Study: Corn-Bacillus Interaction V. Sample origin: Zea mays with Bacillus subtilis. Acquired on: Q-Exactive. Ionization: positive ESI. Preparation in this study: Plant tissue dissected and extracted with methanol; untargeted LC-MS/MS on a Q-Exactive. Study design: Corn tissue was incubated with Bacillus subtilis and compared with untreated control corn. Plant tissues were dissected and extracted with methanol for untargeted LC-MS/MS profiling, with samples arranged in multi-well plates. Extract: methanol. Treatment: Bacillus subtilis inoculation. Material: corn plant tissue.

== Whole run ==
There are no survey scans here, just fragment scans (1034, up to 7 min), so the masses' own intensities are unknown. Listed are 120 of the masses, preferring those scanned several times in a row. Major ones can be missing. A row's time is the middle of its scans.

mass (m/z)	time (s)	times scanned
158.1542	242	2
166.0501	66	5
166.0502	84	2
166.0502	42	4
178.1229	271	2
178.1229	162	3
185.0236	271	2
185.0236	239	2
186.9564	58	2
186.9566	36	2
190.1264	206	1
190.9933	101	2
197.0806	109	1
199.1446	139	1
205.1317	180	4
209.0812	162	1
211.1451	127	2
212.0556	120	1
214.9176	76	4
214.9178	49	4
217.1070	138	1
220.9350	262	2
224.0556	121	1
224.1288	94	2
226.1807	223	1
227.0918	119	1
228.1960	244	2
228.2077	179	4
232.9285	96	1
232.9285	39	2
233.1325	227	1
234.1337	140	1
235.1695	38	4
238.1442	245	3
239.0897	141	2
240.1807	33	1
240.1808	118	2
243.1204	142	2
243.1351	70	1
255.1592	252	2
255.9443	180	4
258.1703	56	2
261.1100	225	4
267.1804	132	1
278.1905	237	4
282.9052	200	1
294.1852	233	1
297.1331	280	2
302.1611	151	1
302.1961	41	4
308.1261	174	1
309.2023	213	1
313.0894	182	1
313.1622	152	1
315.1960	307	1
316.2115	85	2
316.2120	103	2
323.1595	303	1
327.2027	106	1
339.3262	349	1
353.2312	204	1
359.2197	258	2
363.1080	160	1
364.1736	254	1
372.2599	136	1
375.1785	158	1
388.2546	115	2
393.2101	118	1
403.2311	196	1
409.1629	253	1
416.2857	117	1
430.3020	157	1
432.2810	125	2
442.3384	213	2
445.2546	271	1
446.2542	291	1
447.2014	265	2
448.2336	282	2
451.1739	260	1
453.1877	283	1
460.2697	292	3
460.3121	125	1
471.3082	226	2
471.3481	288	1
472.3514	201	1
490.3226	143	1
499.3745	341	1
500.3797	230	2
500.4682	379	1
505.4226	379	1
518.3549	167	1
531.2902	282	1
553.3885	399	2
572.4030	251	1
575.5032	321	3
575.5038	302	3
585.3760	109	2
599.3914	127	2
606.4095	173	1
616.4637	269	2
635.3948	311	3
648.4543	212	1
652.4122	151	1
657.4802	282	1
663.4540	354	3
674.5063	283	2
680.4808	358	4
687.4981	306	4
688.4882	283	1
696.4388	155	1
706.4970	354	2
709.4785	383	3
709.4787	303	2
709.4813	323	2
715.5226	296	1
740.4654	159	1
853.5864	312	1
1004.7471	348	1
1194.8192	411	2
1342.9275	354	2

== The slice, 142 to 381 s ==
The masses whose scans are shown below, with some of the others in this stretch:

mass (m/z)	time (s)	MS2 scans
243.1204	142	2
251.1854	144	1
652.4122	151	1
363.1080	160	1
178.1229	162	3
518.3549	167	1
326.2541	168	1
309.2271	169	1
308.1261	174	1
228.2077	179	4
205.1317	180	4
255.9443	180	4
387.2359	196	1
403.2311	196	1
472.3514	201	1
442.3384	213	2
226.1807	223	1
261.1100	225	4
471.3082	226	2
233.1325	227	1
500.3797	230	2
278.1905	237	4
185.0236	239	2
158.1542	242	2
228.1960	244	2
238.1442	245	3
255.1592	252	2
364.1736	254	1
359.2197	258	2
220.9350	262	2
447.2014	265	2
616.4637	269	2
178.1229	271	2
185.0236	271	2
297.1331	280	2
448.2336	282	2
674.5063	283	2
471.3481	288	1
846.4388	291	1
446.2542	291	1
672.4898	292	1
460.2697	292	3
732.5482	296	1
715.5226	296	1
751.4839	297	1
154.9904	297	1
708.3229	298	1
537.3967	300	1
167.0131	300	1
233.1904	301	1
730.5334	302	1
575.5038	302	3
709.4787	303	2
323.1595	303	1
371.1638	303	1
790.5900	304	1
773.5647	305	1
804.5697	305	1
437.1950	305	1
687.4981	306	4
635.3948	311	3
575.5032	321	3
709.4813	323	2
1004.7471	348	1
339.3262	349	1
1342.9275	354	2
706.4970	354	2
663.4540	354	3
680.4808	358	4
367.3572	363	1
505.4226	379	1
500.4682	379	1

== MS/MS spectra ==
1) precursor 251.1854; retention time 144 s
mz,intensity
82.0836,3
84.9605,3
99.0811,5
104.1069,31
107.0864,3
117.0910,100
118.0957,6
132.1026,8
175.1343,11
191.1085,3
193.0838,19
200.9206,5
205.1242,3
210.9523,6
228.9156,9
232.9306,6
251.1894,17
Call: Ion C12H27O5+, likely [M+H]+ of C12H26O5; structure open.
Peak assignments: 99.0811 C6H11O+; 117.0910 C6H13O2+
Candidates for C12H26O5 [M+H]+, with the chance of each: Tetrapropylene glycol, CC(O)COC(C)COC(C)COC(C)CO (19%); CC(O)COCC(C)OC(C)COCC(C)O (10%); 3-[3-[3-(3-hydroxypropoxy)propoxy]propoxy]propan-1-ol, OCCCOCCCOCCCOCCCO (3%); something else (68%)

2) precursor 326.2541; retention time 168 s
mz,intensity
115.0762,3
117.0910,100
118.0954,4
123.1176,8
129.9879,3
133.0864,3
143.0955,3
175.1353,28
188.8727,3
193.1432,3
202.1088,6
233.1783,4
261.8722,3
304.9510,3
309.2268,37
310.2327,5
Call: Ion formula C15H36NO6+; adduct and structure open.
Peak assignments: 117.0910 C6H13O2+; 123.1176 C9H15+; 175.1353 C12H17N+•; 309.2268 C15H33O6+ (NH3 lost)

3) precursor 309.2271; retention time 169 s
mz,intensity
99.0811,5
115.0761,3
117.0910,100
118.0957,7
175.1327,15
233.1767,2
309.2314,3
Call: [M+H]+ of C15H32O6; a weak lead is PPG (5), CC(O)COC(C)COC(C)COC(C)COC(C)CO or something close to it.
Peak assignments: 99.0811 C6H11O+; 117.0910 C6H13O2+; 175.1327 C9H19O3+
Candidates for C15H32O6 [M+H]+, with the chance of each: PPG (5), CC(O)COC(C)COC(C)COC(C)COC(C)CO (20%); OCCCOCCCOCCCOCCCOCCCO (10%); CC(O)COCC(C)OC(C)COCC(C)OC(C)CO (8%); CC(O)COC(C)COCC(C)OCC(C)OCC(C)O (5%); CC(O)COCC(C)OCC(C)OCC(C)OCC(C)O (in silico) (3%); something else (54%)

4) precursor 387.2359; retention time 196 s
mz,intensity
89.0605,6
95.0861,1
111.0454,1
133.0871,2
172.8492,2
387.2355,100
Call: Ion C18H36NaO7+, likely [M+Na]+ of C18H36O7; structure open. Another ion of the same compound would help confirm this.
Peak assignments: 89.0605 C4H9O2+; 95.0861 C7H11+; 387.2355 C18H36NaO7+ (precursor)

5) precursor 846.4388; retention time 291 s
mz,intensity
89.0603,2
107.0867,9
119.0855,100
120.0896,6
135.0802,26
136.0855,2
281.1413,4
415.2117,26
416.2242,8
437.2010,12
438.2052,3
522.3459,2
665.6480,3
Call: Tentative composition C48H64NO12+. Another ion of the same compound would help confirm this.
Peak assignments: 119.0855 C9H11+; 135.0802 C9H11O+; 415.2117 C24H31O6+; 416.2242 C27H30NO3+; 437.2010 C19H33O11+

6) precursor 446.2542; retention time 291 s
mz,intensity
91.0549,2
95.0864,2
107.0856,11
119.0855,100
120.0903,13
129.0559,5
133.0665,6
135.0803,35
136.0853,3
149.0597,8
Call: Ion C25H36NO6+, likely [M+NH4]+ of C25H32O6; structure open.
Peak assignments: 107.0856 C8H11+; 119.0855 C9H11+; 135.0803 C9H11O+; 149.0597 C9H9O2+
Candidates for C25H32O6 [M+NH4]+, with the chance of each: Cc1ccc(C2OC(C(O)CO)C3OC(c4ccc(C)c(C)c4)OC(C)C3O2)cc1C (13%); Cc1ccc(C2OC3COC(c4ccc(C(C)C)cc4)OC3C(C(O)CO)O2)cc1C (9%); Cc1ccc(C2OCC3OC(c4ccc(C(C)C)cc4)OC(C(O)CO)C3O2)cc1C (5%); something else (73%)

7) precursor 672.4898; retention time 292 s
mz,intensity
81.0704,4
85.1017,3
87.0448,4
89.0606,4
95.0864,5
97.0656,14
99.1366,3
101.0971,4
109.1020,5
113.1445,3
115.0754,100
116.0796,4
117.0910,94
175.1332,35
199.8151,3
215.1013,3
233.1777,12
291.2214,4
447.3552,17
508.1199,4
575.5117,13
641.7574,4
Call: Ion C33H70NO12+, likely [M+NH4]+ of C33H66O12; structure open.
Peak assignments: 81.0704 C6H9+; 87.0448 C4H7O2+; 95.0864 C7H11+; 97.0656 C6H9O+; 101.0971 C6H13O+; 109.1020 C8H13+; 115.0754 C6H11O2+; 117.0910 C6H13O2+; 175.1332 C9H19O3+; 233.1777 C15H23NO+•
Candidates for C33H66O12 [M+NH4]+, with the chance of each: CC(O)COC(C)COC(C)COC(C)COC(C)COC(C)COC(C)COC(C)COC(C)COC(C)COCC1CO1 (in silico) (13%); something else (87%)

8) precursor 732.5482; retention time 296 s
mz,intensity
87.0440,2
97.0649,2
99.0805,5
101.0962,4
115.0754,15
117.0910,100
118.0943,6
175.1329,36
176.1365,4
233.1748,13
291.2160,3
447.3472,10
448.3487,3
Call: [M+NH4]+ of C36H74O13; best candidate, uncertain: PPG (12), CC(O)COC(C)COC(C)COC(C)COC(C)COC(C)COC(C)COC(C)COC(C)COC(C)COC(C)COC(C)CO.
Peak assignments: 99.0805 C6H11O+; 115.0754 C6H11O2+; 117.0910 C6H13O2+; 175.1329 C9H19O3+; 233.1748 C12H25O4+
Candidates for C36H74O13 [M+NH4]+, with the chance of each: PPG (12), CC(O)COC(C)COC(C)COC(C)COC(C)COC(C)COC(C)COC(C)COC(C)COC(C)COC(C)COC(C)CO (68%); OCCCOCCCOCCCOCCCOCCCOCCCOCCCOCCCOCCCOCCCOCCCOCCCO (5%); something else (27%)

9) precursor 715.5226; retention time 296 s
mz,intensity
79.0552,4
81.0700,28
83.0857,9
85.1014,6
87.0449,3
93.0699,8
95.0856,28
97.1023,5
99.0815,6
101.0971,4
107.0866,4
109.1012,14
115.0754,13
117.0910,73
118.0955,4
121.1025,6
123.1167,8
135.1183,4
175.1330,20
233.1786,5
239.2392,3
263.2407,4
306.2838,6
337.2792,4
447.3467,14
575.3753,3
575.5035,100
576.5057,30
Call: Ion formula C36H75O13+; adduct and structure open. Likely class: Organooxygen compounds. This scan alone may not settle the call.
Peak assignments: 81.0700 C6H9+; 83.0857 C6H11+; 85.1014 C6H13+; 93.0699 C7H9+; 95.0856 C7H11+; 109.1012 C8H13+; 115.0754 C6H11O2+; 117.0910 C6H13O2+; 123.1167 C9H15+; 175.1330 C9H19O3+

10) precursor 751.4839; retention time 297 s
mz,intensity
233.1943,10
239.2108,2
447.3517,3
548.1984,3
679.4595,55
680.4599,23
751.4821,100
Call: Tentative composition C36H72NaO14+. Another ion of the same compound would help confirm this.
Peak assignments: 679.4595 C33H68NaO12+ (C3H4O2 lost); 751.4821 C36H72NaO14+ (precursor)

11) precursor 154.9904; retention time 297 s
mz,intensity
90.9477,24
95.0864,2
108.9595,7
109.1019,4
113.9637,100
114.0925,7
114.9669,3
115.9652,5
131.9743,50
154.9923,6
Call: Likely inorganic or metal-containing ion.

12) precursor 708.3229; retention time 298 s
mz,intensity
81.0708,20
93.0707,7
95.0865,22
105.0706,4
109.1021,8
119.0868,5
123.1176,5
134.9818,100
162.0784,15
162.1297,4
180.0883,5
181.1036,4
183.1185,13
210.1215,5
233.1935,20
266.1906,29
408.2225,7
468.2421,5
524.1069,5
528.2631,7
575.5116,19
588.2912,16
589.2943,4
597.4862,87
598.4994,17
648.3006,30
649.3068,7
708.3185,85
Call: Losses from the precursor: C2H4O2 to 648.3006. Fragments with one fitting formula: 123.1176 C9H15+.

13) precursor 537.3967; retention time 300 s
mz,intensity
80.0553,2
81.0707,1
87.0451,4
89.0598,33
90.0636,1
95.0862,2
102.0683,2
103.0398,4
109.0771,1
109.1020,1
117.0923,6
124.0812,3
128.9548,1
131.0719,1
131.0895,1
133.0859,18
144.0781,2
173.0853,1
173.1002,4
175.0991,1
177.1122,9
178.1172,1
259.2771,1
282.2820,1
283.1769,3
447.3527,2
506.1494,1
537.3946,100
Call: Tentative composition C35H53O4+. This scan alone may not settle the call.
Peak assignments: 81.0707 C6H9+; 87.0451 C4H7O2+; 95.0862 C7H11+; 103.0398 C4H7O3+; 109.1020 C8H13+; 537.3946 C35H53O4+ (precursor)

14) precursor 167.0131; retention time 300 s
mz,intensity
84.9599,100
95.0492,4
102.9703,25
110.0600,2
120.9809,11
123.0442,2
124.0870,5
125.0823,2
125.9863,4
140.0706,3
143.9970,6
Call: Likely inorganic or metal-containing ion.

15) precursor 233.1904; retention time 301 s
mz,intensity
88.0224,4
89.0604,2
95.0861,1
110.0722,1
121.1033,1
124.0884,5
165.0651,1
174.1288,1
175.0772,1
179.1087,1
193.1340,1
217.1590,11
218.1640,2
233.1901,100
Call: Tentative composition C16H25O+.
Peak assignments: 95.0861 C7H11+; 217.1590 C15H21O+ (CH4 lost); 233.1901 C16H25O+ (precursor)
Candidates for C16H24O [M+H]+, with the chance of each: 1-(3,5-ditert-butylphenyl)ethanone, CC(=O)c1cc(C(C)(C)C)cc(C(C)(C)C)c1 (16%); something else (84%)

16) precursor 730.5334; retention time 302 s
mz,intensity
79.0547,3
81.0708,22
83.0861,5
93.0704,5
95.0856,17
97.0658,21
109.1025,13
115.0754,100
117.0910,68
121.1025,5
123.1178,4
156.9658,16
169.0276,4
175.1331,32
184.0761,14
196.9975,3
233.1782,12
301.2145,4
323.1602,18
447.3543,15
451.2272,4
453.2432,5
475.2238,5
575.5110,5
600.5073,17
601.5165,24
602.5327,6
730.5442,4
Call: Ion C36H76NO13+, likely [M+NH4]+ of C36H72O13; structure open. This scan alone may not settle the call.
Peak assignments: 81.0708 C6H9+; 83.0861 C6H11+; 93.0704 C7H9+; 95.0856 C7H11+; 97.0658 C6H9O+; 115.0754 C6H11O2+; 117.0910 C6H13O2+; 175.1331 C9H19O3+; 184.0761 C12H10NO+; 233.1782 C15H23NO+•

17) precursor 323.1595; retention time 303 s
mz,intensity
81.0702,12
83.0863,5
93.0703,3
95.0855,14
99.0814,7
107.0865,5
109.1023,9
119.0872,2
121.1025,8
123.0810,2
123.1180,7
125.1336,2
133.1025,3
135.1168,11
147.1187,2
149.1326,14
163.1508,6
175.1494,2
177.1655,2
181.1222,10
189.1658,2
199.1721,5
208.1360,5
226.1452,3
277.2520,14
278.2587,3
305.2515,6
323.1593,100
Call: Tentative composition C16H23N2O5+. This spectrum alone may not be enough to confirm it.
Peak assignments: 81.0702 C6H9+; 83.0863 C6H11+; 93.0703 C7H9+; 95.0855 C7H11+; 99.0814 C6H11O+; 107.0865 C8H11+; 123.0810 C8H11O+; 135.1168 C10H15+; 149.1326 C11H17+; 181.1222 C11H17O2+; 323.1593 C16H23N2O5+ (precursor)

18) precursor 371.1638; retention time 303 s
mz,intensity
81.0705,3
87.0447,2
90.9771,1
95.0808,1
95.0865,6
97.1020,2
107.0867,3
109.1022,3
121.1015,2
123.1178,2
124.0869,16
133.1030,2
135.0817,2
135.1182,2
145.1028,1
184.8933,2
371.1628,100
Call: Fragments with one fitting formula: 124.0869 C6H10N3+, 121.1015 C9H13+, 87.0447 C4H7O2+, 81.0705 C6H9+.

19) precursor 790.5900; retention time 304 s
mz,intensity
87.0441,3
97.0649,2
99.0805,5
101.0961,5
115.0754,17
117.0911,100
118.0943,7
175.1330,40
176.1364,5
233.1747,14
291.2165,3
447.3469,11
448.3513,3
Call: [M+NH4]+ of C39H80O14, probably CC(O)COC(C)COC(C)COC(C)COC(C)COC(C)COC(C)COC(C)COC(C)COC(C)COC(C)COC(C)COC(C)CO.
Peak assignments: 99.0805 C6H11O+; 101.0961 C6H13O+; 115.0754 C6H11O2+; 117.0911 C6H13O2+; 175.1330 C9H19O3+; 233.1747 C12H25O4+
Candidates for C39H80O14 [M+NH4]+, with the chance of each: CC(O)COC(C)COC(C)COC(C)COC(C)COC(C)COC(C)COC(C)COC(C)COC(C)COC(C)COC(C)COC(C)CO (76%); something else (24%)

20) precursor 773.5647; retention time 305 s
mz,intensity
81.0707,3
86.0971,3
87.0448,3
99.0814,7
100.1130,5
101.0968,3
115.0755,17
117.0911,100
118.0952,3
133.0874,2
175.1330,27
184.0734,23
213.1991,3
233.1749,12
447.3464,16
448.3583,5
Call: Elutes with scan 19, and the two masses fit one molecule, C39H80O14, as [M+NH4]+ there and [M+H]+ here. [M+H]+ of C39H80O14; best candidate, uncertain: CC(O)COC(C)COC(C)COC(C)COC(C)COC(C)COC(C)COC(C)COC(C)COC(C)COC(C)COC(C)COC(C)CO. Likely class: Organooxygen compounds. This scan alone may not settle the call.
Peak assignments: 99.0814 C6H11O+; 115.0755 C6H11O2+; 117.0911 C6H13O2+; 175.1330 C9H19O3+; 233.1749 C12H25O4+
Candidates for C39H80O14 [M+H]+, with the chance of each: CC(O)COC(C)COC(C)COC(C)COC(C)COC(C)COC(C)COC(C)COC(C)COC(C)COC(C)COC(C)COC(C)CO (56%); something else (44%)

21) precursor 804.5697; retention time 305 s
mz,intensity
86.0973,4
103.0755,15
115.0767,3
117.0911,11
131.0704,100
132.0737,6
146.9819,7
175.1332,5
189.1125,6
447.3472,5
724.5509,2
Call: Ion C39H82NO15+, likely [M+NH4]+ of C39H78O15; structure open. This scan alone may not settle the call.
Peak assignments: 103.0755 C5H11O2+; 117.0911 C6H13O2+; 131.0704 C6H11O3+; 175.1332 C9H19O3+; 189.1125 C9H17O4+

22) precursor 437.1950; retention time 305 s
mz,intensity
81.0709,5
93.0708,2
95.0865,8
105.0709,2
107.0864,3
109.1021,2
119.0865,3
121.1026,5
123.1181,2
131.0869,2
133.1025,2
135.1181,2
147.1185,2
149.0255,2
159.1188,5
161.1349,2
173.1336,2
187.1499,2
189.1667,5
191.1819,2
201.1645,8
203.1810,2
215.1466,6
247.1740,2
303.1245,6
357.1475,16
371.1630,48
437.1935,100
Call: Tentative composition C24H30NaO6+. This scan alone may not settle the call.
Peak assignments: 81.0709 C6H9+; 95.0865 C7H11+; 105.0709 C8H9+; 107.0864 C8H11+; 109.1021 C8H13+; 119.0865 C9H11+; 201.1645 C15H21+; 437.1935 C24H30NaO6+ (precursor)
Candidates for C24H30O6 [M+Na]+, with the chance of each: Dimethyldibenzylidene sorbitol, Cc1ccc(C2OC3COC(c4ccc(C)c(C)c4)OC3C(C(O)CO)O2)cc1C (9%); CCc1ccc(C2OC3COC(c4ccc(CC)cc4)OC3C(C(O)CO)O2)cc1 (4%); something else (87%)

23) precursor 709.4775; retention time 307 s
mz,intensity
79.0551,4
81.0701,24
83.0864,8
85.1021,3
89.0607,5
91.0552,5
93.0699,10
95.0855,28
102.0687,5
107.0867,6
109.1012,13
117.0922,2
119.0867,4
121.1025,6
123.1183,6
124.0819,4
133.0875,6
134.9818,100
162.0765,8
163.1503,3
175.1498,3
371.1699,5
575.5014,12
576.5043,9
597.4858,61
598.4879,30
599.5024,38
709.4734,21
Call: Ion C38H71NaO8P+, likely [M+Na]+ of C38H71O8P; structure open.
Peak assignments: 79.0551 C6H7+; 81.0701 C6H9+; 83.0864 C6H11+; 91.0552 C7H7+; 93.0699 C7H9+; 95.0855 C7H11+; 109.1012 C8H13+; 134.9818 CH5NaO4P+; 599.5024 C37H68NaO4+; 709.4734 C38H71NaO8P+ (precursor)

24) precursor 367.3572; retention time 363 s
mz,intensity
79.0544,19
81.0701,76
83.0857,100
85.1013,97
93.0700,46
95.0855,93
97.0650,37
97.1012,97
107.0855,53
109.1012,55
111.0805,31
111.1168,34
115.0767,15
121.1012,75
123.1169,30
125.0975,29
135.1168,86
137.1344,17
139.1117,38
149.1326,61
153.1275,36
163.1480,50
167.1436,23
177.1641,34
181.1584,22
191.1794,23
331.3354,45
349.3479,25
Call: Ion formula C24H47O2+; adduct and structure open.
Peak assignments: 79.0544 C6H7+; 81.0701 C6H9+; 83.0857 C6H11+; 85.1013 C6H13+; 93.0700 C7H9+; 95.0855 C7H11+; 97.0650 C6H9O+; 97.1012 C7H13+; 107.0855 C8H11+; 109.1012 C8H13+; 111.0805 C7H11O+; 111.1168 C8H15+; 121.1012 C9H13+; 123.1169 C9H15+; 135.1168 C10H15+; 139.1117 C9H15O+; 149.1326 C11H17+; 153.1275 C10H17O+; 163.1480 C12H19+; 167.1436 C11H19O+; 177.1641 C13H21+; 181.1584 C12H21O+; 191.1794 C14H23+; 331.3354 C24H43+ (2 H2O lost); 349.3479 C24H45O+ (H2O lost)

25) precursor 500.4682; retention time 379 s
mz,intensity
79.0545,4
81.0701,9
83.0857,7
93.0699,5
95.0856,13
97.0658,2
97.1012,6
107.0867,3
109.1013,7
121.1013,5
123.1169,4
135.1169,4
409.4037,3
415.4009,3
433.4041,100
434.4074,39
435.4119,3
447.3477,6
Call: Ion C30H62NO4+, likely [M+NH4]+ of C30H58O4; structure open.
Peak assignments: 81.0701 C6H9+; 83.0857 C6H11+; 93.0699 C7H9+; 95.0856 C7H11+; 97.1012 C7H13+; 109.1013 C8H13+; 121.1013 C9H13+; 135.1169 C10H15+; 433.4041 C29H53O2+

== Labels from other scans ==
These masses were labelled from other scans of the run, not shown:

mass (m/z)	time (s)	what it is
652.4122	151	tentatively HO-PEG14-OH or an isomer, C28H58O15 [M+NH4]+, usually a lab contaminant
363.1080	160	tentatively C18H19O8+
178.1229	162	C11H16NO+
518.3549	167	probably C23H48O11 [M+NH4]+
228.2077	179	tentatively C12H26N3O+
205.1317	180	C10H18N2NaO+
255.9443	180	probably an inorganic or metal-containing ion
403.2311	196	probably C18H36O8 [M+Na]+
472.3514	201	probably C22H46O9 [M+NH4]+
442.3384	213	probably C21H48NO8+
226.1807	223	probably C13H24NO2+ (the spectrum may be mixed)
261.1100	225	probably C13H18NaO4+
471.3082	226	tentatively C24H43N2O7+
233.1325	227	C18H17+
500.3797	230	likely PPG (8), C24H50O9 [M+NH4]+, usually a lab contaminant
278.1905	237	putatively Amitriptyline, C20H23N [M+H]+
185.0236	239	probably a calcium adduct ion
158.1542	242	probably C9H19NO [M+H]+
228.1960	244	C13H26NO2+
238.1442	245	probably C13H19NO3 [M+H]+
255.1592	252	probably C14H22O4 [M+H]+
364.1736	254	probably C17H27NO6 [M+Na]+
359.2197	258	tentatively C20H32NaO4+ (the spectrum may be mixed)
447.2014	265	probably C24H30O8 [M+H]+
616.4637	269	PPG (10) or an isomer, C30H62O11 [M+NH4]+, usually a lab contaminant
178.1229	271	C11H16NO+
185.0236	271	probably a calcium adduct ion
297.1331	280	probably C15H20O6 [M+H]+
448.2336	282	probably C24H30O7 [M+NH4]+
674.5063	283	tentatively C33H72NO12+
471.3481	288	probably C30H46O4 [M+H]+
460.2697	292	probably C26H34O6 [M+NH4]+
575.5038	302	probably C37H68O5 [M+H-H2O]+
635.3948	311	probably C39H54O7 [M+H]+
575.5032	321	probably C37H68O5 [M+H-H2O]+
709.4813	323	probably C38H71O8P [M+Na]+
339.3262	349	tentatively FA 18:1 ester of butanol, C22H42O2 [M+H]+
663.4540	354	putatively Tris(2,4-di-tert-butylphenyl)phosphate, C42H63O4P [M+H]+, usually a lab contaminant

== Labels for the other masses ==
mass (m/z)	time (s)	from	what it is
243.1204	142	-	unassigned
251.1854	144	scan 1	probably C12H26O5 [M+H]+
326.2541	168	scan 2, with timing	probably [M+NH4]+ of the molecule that gives 309.2271 (tentatively PPG (5) or an isomer), usually a lab contaminant
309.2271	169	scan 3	tentatively PPG (5) or an isomer, C15H32O6 [M+H]+, usually a lab contaminant
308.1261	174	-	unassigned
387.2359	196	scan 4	probably C18H36O7 [M+Na]+
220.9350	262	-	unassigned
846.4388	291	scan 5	tentatively C48H64NO12+
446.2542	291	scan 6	probably C25H32O6 [M+NH4]+
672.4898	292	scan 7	probably C33H66O12 [M+NH4]+
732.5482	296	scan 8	tentatively PPG (12), C36H74O13 [M+NH4]+, usually a lab contaminant
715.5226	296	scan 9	probably C36H75O13+
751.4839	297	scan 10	tentatively C36H72NaO14+
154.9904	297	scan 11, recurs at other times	probably an inorganic or metal-containing ion (perhaps background, or a peak's tail)
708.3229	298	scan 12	unassigned
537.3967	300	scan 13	tentatively C35H53O4+
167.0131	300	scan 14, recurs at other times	probably an inorganic or metal-containing ion (perhaps background, or a peak's tail)
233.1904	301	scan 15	tentatively C16H25O+
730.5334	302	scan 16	probably C36H72O13 [M+NH4]+
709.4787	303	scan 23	probably C38H71O8P [M+Na]+
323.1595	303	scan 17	tentatively C16H23N2O5+
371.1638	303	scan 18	unassigned
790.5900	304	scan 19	likely CC(O)COC(C)COC(C)COC(C)COC(C)COC(C)COC(C)COC(C)COC(C)COC(C)COC(C)COC(C)COC(C)CO, C39H80O14 [M+NH4]+, usually a lab contaminant
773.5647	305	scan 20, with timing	probably [M+H]+ of the molecule that gives 790.5900 (C39H80O14), usually a lab contaminant
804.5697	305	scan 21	probably C39H78O15 [M+NH4]+
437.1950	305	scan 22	tentatively C24H30NaO6+
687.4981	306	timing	probably [M+H]+ of the molecule that gives 709.4787 (C38H71O8P)
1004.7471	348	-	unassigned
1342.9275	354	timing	probably [2M+NH4]+ of the molecule that gives 663.4540 (putatively Tris(2,4-di-tert-butylphenyl)phosphate), usually a lab contaminant
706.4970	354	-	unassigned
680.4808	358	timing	probably [M+NH4]+ of the molecule that gives 663.4540 (putatively Tris(2,4-di-tert-butylphenyl)phosphate), usually a lab contaminant
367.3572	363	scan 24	C24H47O2+
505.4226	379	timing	probably [M+Na]+ of the molecule that gives 500.4682 (C30H58O4)
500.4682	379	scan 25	probably C30H58O4 [M+NH4]+

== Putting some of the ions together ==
- At 169 s, 2 masses probably come from one molecule, tentatively PPG (5) or an isomer (C15H32O6), usually a lab contaminant: 309.2271 [M+H]+ and 326.2541 [M+NH4]+.
- At 303 s, 2 masses probably come from one molecule, C38H71O8P: 709.4787 [M+Na]+ and 687.4981 [M+H]+.
- At 304 s, 2 masses probably come from one molecule, likely CC(O)COC(C)COC(C)COC(C)COC(C)COC(C)COC(C)COC(C)COC(C)COC(C)COC(C)COC(C)COC(C)CO (C39H80O14), usually a lab contaminant: 790.5900 [M+NH4]+ and 773.5647 [M+H]+.
- At 354 s, 3 masses probably come from one molecule, putatively Tris(2,4-di-tert-butylphenyl)phosphate (C42H63O4P), usually a lab contaminant: 663.4540 [M+H]+, 680.4808 [M+NH4]+ and 1342.9275 [2M+NH4]+.
- At 379 s, 2 masses probably come from one molecule, C30H58O4: 500.4682 [M+NH4]+ and 505.4226 [M+Na]+.